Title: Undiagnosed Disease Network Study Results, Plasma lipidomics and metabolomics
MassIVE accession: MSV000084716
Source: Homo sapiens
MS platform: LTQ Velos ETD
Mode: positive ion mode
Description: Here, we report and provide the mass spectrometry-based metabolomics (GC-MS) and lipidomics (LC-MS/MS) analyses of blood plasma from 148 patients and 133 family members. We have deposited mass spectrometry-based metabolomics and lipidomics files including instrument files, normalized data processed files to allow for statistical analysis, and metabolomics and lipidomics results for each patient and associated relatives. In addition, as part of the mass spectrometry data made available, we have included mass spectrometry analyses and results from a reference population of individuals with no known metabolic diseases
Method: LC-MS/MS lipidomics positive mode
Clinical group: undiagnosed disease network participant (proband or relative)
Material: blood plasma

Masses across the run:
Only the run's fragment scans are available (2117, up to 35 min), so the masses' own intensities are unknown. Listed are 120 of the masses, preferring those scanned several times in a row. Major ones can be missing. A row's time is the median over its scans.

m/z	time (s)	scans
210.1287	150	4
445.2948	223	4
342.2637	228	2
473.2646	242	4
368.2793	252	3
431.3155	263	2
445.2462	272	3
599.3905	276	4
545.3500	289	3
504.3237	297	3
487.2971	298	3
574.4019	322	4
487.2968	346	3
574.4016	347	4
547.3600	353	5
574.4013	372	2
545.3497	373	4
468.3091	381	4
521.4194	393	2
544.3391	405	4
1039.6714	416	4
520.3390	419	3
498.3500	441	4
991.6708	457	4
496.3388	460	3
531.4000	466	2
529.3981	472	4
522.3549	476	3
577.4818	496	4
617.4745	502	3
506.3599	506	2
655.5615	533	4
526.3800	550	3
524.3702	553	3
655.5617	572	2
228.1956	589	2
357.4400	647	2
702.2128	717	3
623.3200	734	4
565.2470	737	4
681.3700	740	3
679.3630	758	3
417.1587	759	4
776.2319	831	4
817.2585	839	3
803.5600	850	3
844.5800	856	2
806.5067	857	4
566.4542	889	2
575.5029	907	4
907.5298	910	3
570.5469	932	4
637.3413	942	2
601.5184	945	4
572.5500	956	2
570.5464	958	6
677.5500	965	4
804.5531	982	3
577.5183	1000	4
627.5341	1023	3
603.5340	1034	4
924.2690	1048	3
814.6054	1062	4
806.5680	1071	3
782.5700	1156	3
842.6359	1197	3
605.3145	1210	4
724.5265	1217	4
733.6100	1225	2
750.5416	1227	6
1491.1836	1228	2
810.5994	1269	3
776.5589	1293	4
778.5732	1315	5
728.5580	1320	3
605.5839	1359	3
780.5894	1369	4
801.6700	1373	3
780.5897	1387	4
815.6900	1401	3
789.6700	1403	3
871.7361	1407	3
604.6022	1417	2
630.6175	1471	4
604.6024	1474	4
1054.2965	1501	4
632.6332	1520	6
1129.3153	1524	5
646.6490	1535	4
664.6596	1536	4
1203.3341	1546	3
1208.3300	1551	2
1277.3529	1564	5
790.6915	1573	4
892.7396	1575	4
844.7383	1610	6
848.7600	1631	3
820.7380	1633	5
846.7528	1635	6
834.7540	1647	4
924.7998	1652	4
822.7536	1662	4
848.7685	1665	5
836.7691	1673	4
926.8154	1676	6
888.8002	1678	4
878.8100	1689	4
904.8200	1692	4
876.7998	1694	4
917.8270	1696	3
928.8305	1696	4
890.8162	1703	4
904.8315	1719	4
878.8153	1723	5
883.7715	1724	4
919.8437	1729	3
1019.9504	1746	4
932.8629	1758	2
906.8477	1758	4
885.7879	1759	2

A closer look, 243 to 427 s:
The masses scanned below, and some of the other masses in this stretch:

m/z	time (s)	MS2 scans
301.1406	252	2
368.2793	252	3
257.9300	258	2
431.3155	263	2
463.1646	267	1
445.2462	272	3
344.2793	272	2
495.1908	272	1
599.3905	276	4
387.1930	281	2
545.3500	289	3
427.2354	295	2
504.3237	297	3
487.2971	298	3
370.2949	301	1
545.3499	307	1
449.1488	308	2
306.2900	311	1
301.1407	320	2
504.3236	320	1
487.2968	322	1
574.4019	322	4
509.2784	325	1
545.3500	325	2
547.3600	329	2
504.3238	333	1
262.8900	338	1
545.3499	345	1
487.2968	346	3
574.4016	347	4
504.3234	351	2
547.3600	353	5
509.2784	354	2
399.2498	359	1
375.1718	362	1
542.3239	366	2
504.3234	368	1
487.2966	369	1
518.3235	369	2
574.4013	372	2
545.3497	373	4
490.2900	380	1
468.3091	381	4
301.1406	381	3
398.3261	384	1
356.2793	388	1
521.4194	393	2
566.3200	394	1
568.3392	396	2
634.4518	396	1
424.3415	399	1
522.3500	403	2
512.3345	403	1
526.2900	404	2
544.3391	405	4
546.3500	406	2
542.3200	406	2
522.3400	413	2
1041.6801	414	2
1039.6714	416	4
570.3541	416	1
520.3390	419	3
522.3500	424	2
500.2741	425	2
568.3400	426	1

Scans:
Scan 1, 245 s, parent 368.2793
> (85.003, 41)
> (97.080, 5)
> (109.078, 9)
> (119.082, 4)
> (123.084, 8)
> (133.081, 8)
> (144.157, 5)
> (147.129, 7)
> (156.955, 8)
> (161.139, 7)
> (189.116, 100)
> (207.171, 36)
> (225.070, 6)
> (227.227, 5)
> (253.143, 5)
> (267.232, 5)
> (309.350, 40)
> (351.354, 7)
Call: Tentative composition C21H38NO4+. Some main peaks are unassigned, so the spectrum may be mixed.

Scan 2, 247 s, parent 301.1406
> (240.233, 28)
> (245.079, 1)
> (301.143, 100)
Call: Tentative composition C16H22NaO4+. A better scan would help confirm this.

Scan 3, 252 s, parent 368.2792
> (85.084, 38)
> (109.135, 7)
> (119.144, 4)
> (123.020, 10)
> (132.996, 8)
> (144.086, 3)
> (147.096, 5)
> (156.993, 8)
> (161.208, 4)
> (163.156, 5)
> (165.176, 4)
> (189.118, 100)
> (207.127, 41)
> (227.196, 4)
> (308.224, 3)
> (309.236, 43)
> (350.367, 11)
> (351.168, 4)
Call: Tentative composition C21H38NO4+. A better scan would help confirm this. Some main peaks are unassigned, so the spectrum may be mixed.

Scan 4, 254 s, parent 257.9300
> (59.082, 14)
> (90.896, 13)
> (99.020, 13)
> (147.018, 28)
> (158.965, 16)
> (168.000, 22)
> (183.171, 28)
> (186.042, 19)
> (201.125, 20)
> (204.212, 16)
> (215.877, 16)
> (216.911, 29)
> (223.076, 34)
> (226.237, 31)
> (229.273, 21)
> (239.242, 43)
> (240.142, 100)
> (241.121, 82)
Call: Not annotated.

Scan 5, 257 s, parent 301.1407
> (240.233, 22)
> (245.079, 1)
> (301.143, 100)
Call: Composition C16H22NaO4+; not identified further. This ion alone may not settle the call.

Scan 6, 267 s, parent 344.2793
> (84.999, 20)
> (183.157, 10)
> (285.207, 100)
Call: Composition C19H38NO4+; not identified further.
Peak formulas, by exact mass:
285.207: C16H29O4+ (C3H9N lost)

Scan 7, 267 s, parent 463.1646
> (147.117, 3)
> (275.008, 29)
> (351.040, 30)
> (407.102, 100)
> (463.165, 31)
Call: Mass differences fit C4H8 to 407.102. Tentative formulas, best first: C20H33O8P2+, score 0.14.

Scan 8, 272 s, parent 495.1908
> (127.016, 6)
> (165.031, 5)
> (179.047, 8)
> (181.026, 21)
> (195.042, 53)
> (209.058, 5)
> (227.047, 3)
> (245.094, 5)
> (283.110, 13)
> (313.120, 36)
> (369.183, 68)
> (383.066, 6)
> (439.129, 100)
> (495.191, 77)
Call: Mass differences fit C4H8 to 439.129. Tentative formulas, best first: C21H37O9P2+, score 0.56. Top candidate: [M+H]+ of C21H36O9P2. If C21H37O9P2+: assigned ions: 439.129 C17H29O9P2+, 383.066 C13H21O9P2+, 369.183 C19H30O5P+, 313.120 C15H22O5P+, 283.110 C14H20O4P+, 245.094 C11H18O4P+, 209.058 C7H14O5P+, 195.042 C6H12O5P+, 181.026 C5H10O5P+, 179.047 C6H12O4P+, 165.031 C5H10O4P+, 127.016 C2H8O4P+.

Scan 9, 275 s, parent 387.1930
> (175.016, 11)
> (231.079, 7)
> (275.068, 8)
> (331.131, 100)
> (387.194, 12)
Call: Tentative composition C22H23N6O+. Possibly formed in the source.
Peak formulas, by exact mass:
387.194: precursor
331.131: C18H15N6O+ (C4H8 lost)

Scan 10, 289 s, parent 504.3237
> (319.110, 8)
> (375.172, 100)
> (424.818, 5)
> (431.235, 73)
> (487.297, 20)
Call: Tentative composition C29H47NO4P+.
Ranked candidates for C29H43O4P [M+NH4]+:
CC(C)(C)c1cc2c(c(C(C)(C)C)c1)OP(=O)(O)Oc1c(cc(C(C)(C)C)cc1C(C)(C)C)C2 (0.47)
not listed (0.53)
Peak formulas, by exact mass:
487.297: C29H44O4P+ (NH3 lost)
431.235: C25H36O4P+ (C4H11N lost)
375.172: C21H28O4P+
319.110: C17H20O4P+

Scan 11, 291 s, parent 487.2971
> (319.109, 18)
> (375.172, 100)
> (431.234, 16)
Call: Tentatively CC(C)(C)c1cc2c(c(C(C)(C)C)c1)OP(=O)(O)Oc1c(cc(C(C)(C)C)cc1C(C)(C)C)C2 (C29H43O4P, [M+H]+). Class: Organic phosphoric acids and derivatives.
Ranked candidates for C29H43O4P [M+H]+:
CC(C)(C)c1cc2c(c(C(C)(C)C)c1)OP(=O)(O)Oc1c(cc(C(C)(C)C)cc1C(C)(C)C)C2 (0.52)
not listed (0.48)
Peak formulas, by exact mass:
431.234: C25H36O4P+ (C4H8 lost)
375.172: C21H28O4P+
319.109: C17H20O4P+

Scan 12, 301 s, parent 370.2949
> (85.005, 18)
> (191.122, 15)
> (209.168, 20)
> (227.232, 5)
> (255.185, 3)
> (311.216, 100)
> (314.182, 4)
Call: Tentative composition C21H40NO4+. A better scan would help confirm this. Some main peaks are unassigned, so the spectrum may be mixed.

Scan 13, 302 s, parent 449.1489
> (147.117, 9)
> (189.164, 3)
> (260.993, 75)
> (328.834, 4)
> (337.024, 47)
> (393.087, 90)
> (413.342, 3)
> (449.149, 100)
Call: Mass differences fit C4H8 to 393.087. By mass alone: 147.117 C11H15+. Tentative formulas, best first: C19H31O8P2+, score 0.15.

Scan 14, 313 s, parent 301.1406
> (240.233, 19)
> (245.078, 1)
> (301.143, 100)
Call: Composition C16H22NaO4+; not identified further. This ion alone may not settle the call.

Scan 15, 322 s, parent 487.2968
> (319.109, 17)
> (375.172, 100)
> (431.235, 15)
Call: Tentatively CC(C)(C)c1cc2c(c(C(C)(C)C)c1)OP(=O)(O)Oc1c(cc(C(C)(C)C)cc1C(C)(C)C)C2 (C29H43O4P, [M+H]+). Class: Organic phosphoric acids and derivatives.
Ranked candidates for C29H43O4P [M+H]+:
CC(C)(C)c1cc2c(c(C(C)(C)C)c1)OP(=O)(O)Oc1c(cc(C(C)(C)C)cc1C(C)(C)C)C2 (0.53)
CC(C)(C)c1ccc2c(C(C)(C)C)c1Cc1c(C(C)(C)C)ccc(c1C(C)(C)C)OP(=O)(O)O2 (0.04)
COP1(=O)Oc2c(cc(C(C)(C)C)cc2C(C)(C)C)-c2cc(C(C)(C)C)cc(C(C)(C)C)c2O1 (0.04)
CC(C)(C)c1cc2c(c(C(C)(C)C)c1)Cc1c(cc(C(C)(C)C)cc1C(C)(C)C)OP(=O)(O)O2 (0.04)
not listed (0.35)
Peak formulas, by exact mass:
431.235: C25H36O4P+ (C4H8 lost)
375.172: C21H28O4P+
319.109: C17H20O4P+

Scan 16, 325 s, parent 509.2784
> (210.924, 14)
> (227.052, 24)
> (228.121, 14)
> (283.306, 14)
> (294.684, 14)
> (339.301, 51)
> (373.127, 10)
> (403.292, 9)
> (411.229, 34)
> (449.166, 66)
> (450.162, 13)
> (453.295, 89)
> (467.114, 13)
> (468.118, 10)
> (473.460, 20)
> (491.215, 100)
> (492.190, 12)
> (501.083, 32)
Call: Appears at about the same time as scan 15, and the two masses fit one molecule, C29H43O4P, as [M+H]+ there and [M+Na]+ here. So this ion is probably C29H43NaO4P+.

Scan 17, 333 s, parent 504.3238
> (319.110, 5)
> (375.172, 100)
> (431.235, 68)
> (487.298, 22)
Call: Tentative composition C29H47NO4P+.
Ranked candidates for C29H43O4P [M+NH4]+:
CC(C)(C)c1cc2c(c(C(C)(C)C)c1)OP(=O)(O)Oc1c(cc(C(C)(C)C)cc1C(C)(C)C)C2 (0.47)
not listed (0.53)
Peak formulas, by exact mass:
487.298: C29H44O4P+ (NH3 lost)
431.235: C25H36O4P+ (C4H11N lost)
375.172: C21H28O4P+
319.110: C17H20O4P+

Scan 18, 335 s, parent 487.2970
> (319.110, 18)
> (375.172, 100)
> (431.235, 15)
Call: Tentatively CC(C)(C)c1cc2c(c(C(C)(C)C)c1)OP(=O)(O)Oc1c(cc(C(C)(C)C)cc1C(C)(C)C)C2 (C29H43O4P, [M+H]+). Class: Organic phosphoric acids and derivatives.
Ranked candidates for C29H43O4P [M+H]+:
CC(C)(C)c1cc2c(c(C(C)(C)C)c1)OP(=O)(O)Oc1c(cc(C(C)(C)C)cc1C(C)(C)C)C2 (0.54)
CC(C)(C)c1ccc2c(C(C)(C)C)c1Cc1c(C(C)(C)C)ccc(c1C(C)(C)C)OP(=O)(O)O2 (0.04)
COP1(=O)Oc2c(cc(C(C)(C)C)cc2C(C)(C)C)-c2cc(C(C)(C)C)cc(C(C)(C)C)c2O1 (0.04)
CC(C)(C)c1cc2c(c(C(C)(C)C)c1)Cc1c(cc(C(C)(C)C)cc1C(C)(C)C)OP(=O)(O)O2 (0.04)
not listed (0.34)
Peak formulas, by exact mass:
431.235: C25H36O4P+ (C4H8 lost)
375.172: C21H28O4P+
319.110: C17H20O4P+

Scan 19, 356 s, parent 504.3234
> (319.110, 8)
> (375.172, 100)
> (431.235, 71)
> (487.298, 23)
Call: This mass peaks at the same time as that of scan 18, and together they fit one molecule, C29H43O4P, as [M+H]+ there and [M+NH4]+ here. So this ion is probably C29H47NO4P+.
Ranked candidates for C29H43O4P [M+NH4]+:
CC(C)(C)c1cc2c(c(C(C)(C)C)c1)OP(=O)(O)Oc1c(cc(C(C)(C)C)cc1C(C)(C)C)C2 (0.47)
not listed (0.53)
Peak formulas, by exact mass:
487.298: C29H44O4P+ (NH3 lost)
431.235: C25H36O4P+ (C4H11N lost)
375.172: C21H28O4P+
319.110: C17H20O4P+

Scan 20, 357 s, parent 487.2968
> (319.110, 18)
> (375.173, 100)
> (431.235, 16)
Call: Tentatively CC(C)(C)c1cc2c(c(C(C)(C)C)c1)OP(=O)(O)Oc1c(cc(C(C)(C)C)cc1C(C)(C)C)C2 (C29H43O4P, [M+H]+). Class: Organic phosphoric acids and derivatives.
Ranked candidates for C29H43O4P [M+H]+:
CC(C)(C)c1cc2c(c(C(C)(C)C)c1)OP(=O)(O)Oc1c(cc(C(C)(C)C)cc1C(C)(C)C)C2 (0.54)
CC(C)(C)c1ccc2c(C(C)(C)C)c1Cc1c(C(C)(C)C)ccc(c1C(C)(C)C)OP(=O)(O)O2 (0.04)
COP1(=O)Oc2c(cc(C(C)(C)C)cc2C(C)(C)C)-c2cc(C(C)(C)C)cc(C(C)(C)C)c2O1 (0.04)
CC(C)(C)c1cc2c(c(C(C)(C)C)c1)Cc1c(cc(C(C)(C)C)cc1C(C)(C)C)OP(=O)(O)O2 (0.04)
not listed (0.34)
Peak formulas, by exact mass:
431.235: C25H36O4P+ (C4H8 lost)
375.173: C21H28O4P+
319.110: C17H20O4P+

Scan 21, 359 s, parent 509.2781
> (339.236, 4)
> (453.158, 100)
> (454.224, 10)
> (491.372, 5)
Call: Composition C29H43NaO4P+; not identified further. This ion alone may not settle the call.

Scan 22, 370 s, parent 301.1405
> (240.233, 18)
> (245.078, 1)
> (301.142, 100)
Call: Composition C16H22NaO4+; not identified further. This ion alone may not settle the call.

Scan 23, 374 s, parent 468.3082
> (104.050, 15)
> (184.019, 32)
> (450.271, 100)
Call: Composition C22H47NO7P+; not identified further. A better scan would help confirm this.

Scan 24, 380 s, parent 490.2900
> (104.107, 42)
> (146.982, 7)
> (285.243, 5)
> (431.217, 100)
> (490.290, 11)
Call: Lipid LPC 14:0 (C22H46NO7P, [M+Na]+); chains and positions are not fixed.
Peak formulas, by exact mass:
490.290: precursor
431.217: C19H37NaO7P+ (C3H9N lost)
285.243: C17H33O3+
146.982: C2H5NaO4P+
104.107: C5H14NO+

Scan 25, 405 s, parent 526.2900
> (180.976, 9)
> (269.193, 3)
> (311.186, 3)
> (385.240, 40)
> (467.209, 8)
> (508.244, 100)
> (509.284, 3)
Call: Tentative composition C30H36N7O2+. A better scan would help confirm this.

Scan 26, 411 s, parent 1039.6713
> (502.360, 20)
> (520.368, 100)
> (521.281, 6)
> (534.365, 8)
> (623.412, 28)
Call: Tentative composition C52H101N2O14P2+. A better scan would help confirm this. Some main peaks are unassigned, so the spectrum may be mixed.

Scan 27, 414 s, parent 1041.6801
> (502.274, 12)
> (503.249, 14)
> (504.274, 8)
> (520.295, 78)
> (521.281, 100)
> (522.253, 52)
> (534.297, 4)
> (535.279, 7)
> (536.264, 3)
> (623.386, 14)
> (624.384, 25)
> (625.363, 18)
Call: Tentative composition C52H101N2O14P2+. What was isolated is the M+2 isotope of that ion.

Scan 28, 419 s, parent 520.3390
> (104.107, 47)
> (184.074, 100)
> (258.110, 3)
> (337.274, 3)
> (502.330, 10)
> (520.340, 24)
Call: lysophosphatidylcholine; LPC 18:2; C26H50NO7P; [M+H]+. The chain is known only by its carbons and double bonds.
Peak formulas, by exact mass:
520.340: precursor
502.330: C26H49NO6P+ (H2O lost)
184.074: C5H15NO4P+
104.107: C5H14NO+

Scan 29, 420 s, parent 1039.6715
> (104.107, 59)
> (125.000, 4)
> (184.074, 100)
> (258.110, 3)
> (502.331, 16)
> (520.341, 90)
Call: Elutes with scan 28, and the two masses fit one molecule, C26H50NO7P, as [M+H]+ there and [2M+H]+ here. So this ion is probably C52H101N2O14P2+.
Peak formulas, by exact mass:
184.074: C5H15NO4P+
104.107: C5H14NO+

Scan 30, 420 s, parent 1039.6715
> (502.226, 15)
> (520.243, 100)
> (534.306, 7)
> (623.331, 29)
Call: Comes out with scan 28, and the two masses fit one molecule, C26H50NO7P, as [M+H]+ there and [2M+H]+ here. The ion is then C52H101N2O14P2+.

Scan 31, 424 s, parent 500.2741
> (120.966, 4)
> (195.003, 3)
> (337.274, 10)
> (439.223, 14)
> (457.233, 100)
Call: A weak lead: LPE 18:2, C23H44NO7P, [M+Na]+.
Peak formulas, by exact mass:
457.233: C21H39NaO7P+ (C2H5N lost)
439.223: C21H37NaO6P+ (C2H7NO lost)
337.274: C21H37O3+

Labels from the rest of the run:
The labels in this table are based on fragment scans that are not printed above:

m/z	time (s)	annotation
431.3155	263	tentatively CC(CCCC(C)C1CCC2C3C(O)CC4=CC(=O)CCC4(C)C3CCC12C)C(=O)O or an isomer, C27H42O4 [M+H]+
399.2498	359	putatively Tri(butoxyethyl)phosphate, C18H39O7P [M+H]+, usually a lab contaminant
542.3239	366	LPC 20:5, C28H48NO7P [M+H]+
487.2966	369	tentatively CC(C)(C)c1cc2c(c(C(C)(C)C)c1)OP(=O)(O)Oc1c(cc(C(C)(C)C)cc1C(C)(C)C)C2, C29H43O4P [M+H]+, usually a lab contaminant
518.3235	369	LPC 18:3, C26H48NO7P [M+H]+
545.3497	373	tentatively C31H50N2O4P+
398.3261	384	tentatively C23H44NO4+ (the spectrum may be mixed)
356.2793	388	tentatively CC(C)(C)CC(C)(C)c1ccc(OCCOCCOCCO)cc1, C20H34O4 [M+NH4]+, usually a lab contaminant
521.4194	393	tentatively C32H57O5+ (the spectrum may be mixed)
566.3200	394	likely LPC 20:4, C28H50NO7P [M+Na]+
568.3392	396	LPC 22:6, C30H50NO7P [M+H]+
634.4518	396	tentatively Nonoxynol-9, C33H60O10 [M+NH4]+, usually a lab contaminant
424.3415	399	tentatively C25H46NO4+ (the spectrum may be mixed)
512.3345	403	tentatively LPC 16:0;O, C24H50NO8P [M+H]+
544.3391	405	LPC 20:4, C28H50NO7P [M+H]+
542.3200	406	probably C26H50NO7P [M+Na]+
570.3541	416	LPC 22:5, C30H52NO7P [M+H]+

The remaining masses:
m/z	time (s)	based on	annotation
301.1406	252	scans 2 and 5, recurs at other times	tentatively C16H22NaO4+ (perhaps background, or a peak's tail)
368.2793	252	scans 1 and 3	tentatively C21H38NO4+ (the spectrum may be mixed)
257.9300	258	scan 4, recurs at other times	unassigned (perhaps background, or a peak's tail)
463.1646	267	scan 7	unassigned
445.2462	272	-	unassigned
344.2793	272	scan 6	C19H38NO4+
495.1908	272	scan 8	unassigned
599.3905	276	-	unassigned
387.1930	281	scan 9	tentatively C22H23N6O+
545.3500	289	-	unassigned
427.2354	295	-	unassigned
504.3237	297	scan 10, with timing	probably [M+NH4]+ of the molecule that gives 487.2971 (C29H43O4P), usually a lab contaminant
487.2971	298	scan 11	tentatively CC(C)(C)c1cc2c(c(C(C)(C)C)c1)OP(=O)(O)Oc1c(cc(C(C)(C)C)cc1C(C)(C)C)C2, C29H43O4P [M+H]+, usually a lab contaminant
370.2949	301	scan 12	tentatively C21H40NO4+ (the spectrum may be mixed)
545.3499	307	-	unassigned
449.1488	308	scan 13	unassigned
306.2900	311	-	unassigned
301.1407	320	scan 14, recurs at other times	probably C16H22NaO4+ (perhaps background, or a peak's tail)
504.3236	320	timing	probably [M+NH4]+ of the molecule that gives 487.2968 (C29H43O4P), usually a lab contaminant
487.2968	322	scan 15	tentatively CC(C)(C)c1cc2c(c(C(C)(C)C)c1)OP(=O)(O)Oc1c(cc(C(C)(C)C)cc1C(C)(C)C)C2, C29H43O4P [M+H]+, usually a lab contaminant
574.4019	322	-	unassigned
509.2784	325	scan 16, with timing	probably [M+Na]+ of the molecule that gives 487.2968 (C29H43O4P), usually a lab contaminant
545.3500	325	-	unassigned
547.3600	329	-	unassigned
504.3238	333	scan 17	tentatively C29H47NO4P+
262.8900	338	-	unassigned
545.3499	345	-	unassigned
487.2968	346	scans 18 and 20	tentatively CC(C)(C)c1cc2c(c(C(C)(C)C)c1)OP(=O)(O)Oc1c(cc(C(C)(C)C)cc1C(C)(C)C)C2, C29H43O4P [M+H]+, usually a lab contaminant
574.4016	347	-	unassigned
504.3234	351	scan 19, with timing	probably [M+NH4]+ of the molecule that gives 487.2968 (C29H43O4P), usually a lab contaminant
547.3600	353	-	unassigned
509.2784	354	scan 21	probably C29H43NaO4P+
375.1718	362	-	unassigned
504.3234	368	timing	probably [M+NH4]+ of the molecule that gives 487.2966 (C29H43O4P), usually a lab contaminant
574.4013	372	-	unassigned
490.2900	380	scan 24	LPC 14:0, C22H46NO7P [M+Na]+
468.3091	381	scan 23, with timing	probably [M+H]+ of the molecule that gives 490.2900 (LPC 14:0)
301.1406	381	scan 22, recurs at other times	probably C16H22NaO4+ (perhaps background, or a peak's tail)
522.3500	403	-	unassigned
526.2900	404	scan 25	tentatively C30H36N7O2+
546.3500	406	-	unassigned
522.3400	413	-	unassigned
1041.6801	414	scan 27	perhaps an isotope peak of C52H101N2O14P2+
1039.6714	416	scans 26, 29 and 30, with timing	probably [2M+H]+ of the molecule that gives 520.3390 (LPC 18:2)
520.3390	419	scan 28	LPC 18:2, C26H50NO7P [M+H]+
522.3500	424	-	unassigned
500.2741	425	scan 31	tentatively LPE 18:2, C23H44NO7P [M+Na]+
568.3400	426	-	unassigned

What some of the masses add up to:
- At 298 s, 2 masses probably come from one molecule, tentatively CC(C)(C)c1cc2c(c(C(C)(C)C)c1)OP(=O)(O)Oc1c(cc(C(C)(C)C)cc1C(C)(C)C)C2 (C29H43O4P), usually a lab contaminant: 487.2971 [M+H]+ and 504.3237 [M+NH4]+.
- At 322 s, 3 masses probably come from one molecule, tentatively CC(C)(C)c1cc2c(c(C(C)(C)C)c1)OP(=O)(O)Oc1c(cc(C(C)(C)C)cc1C(C)(C)C)C2 (C29H43O4P), usually a lab contaminant: 487.2968 [M+H]+, 509.2784 [M+Na]+ and 504.3236 [M+NH4]+.
- At 346 s, 2 masses probably come from one molecule, tentatively CC(C)(C)c1cc2c(c(C(C)(C)C)c1)OP(=O)(O)Oc1c(cc(C(C)(C)C)cc1C(C)(C)C)C2 (C29H43O4P), usually a lab contaminant: 487.2968 [M+H]+ and 504.3234 [M+NH4]+.
- At 369 s, 2 masses probably come from one molecule, tentatively CC(C)(C)c1cc2c(c(C(C)(C)C)c1)OP(=O)(O)Oc1c(cc(C(C)(C)C)cc1C(C)(C)C)C2 (C29H43O4P), usually a lab contaminant: 487.2966 [M+H]+ and 504.3234 [M+NH4]+.
- At 380 s, 2 masses probably come from one molecule, LPC 14:0 (C22H46NO7P): 490.2900 [M+Na]+ and 468.3091 [M+H]+.
- At 419 s, 2 masses probably come from one molecule, LPC 18:2 (C26H50NO7P): 520.3390 [M+H]+ and 1039.6714 [2M+H]+.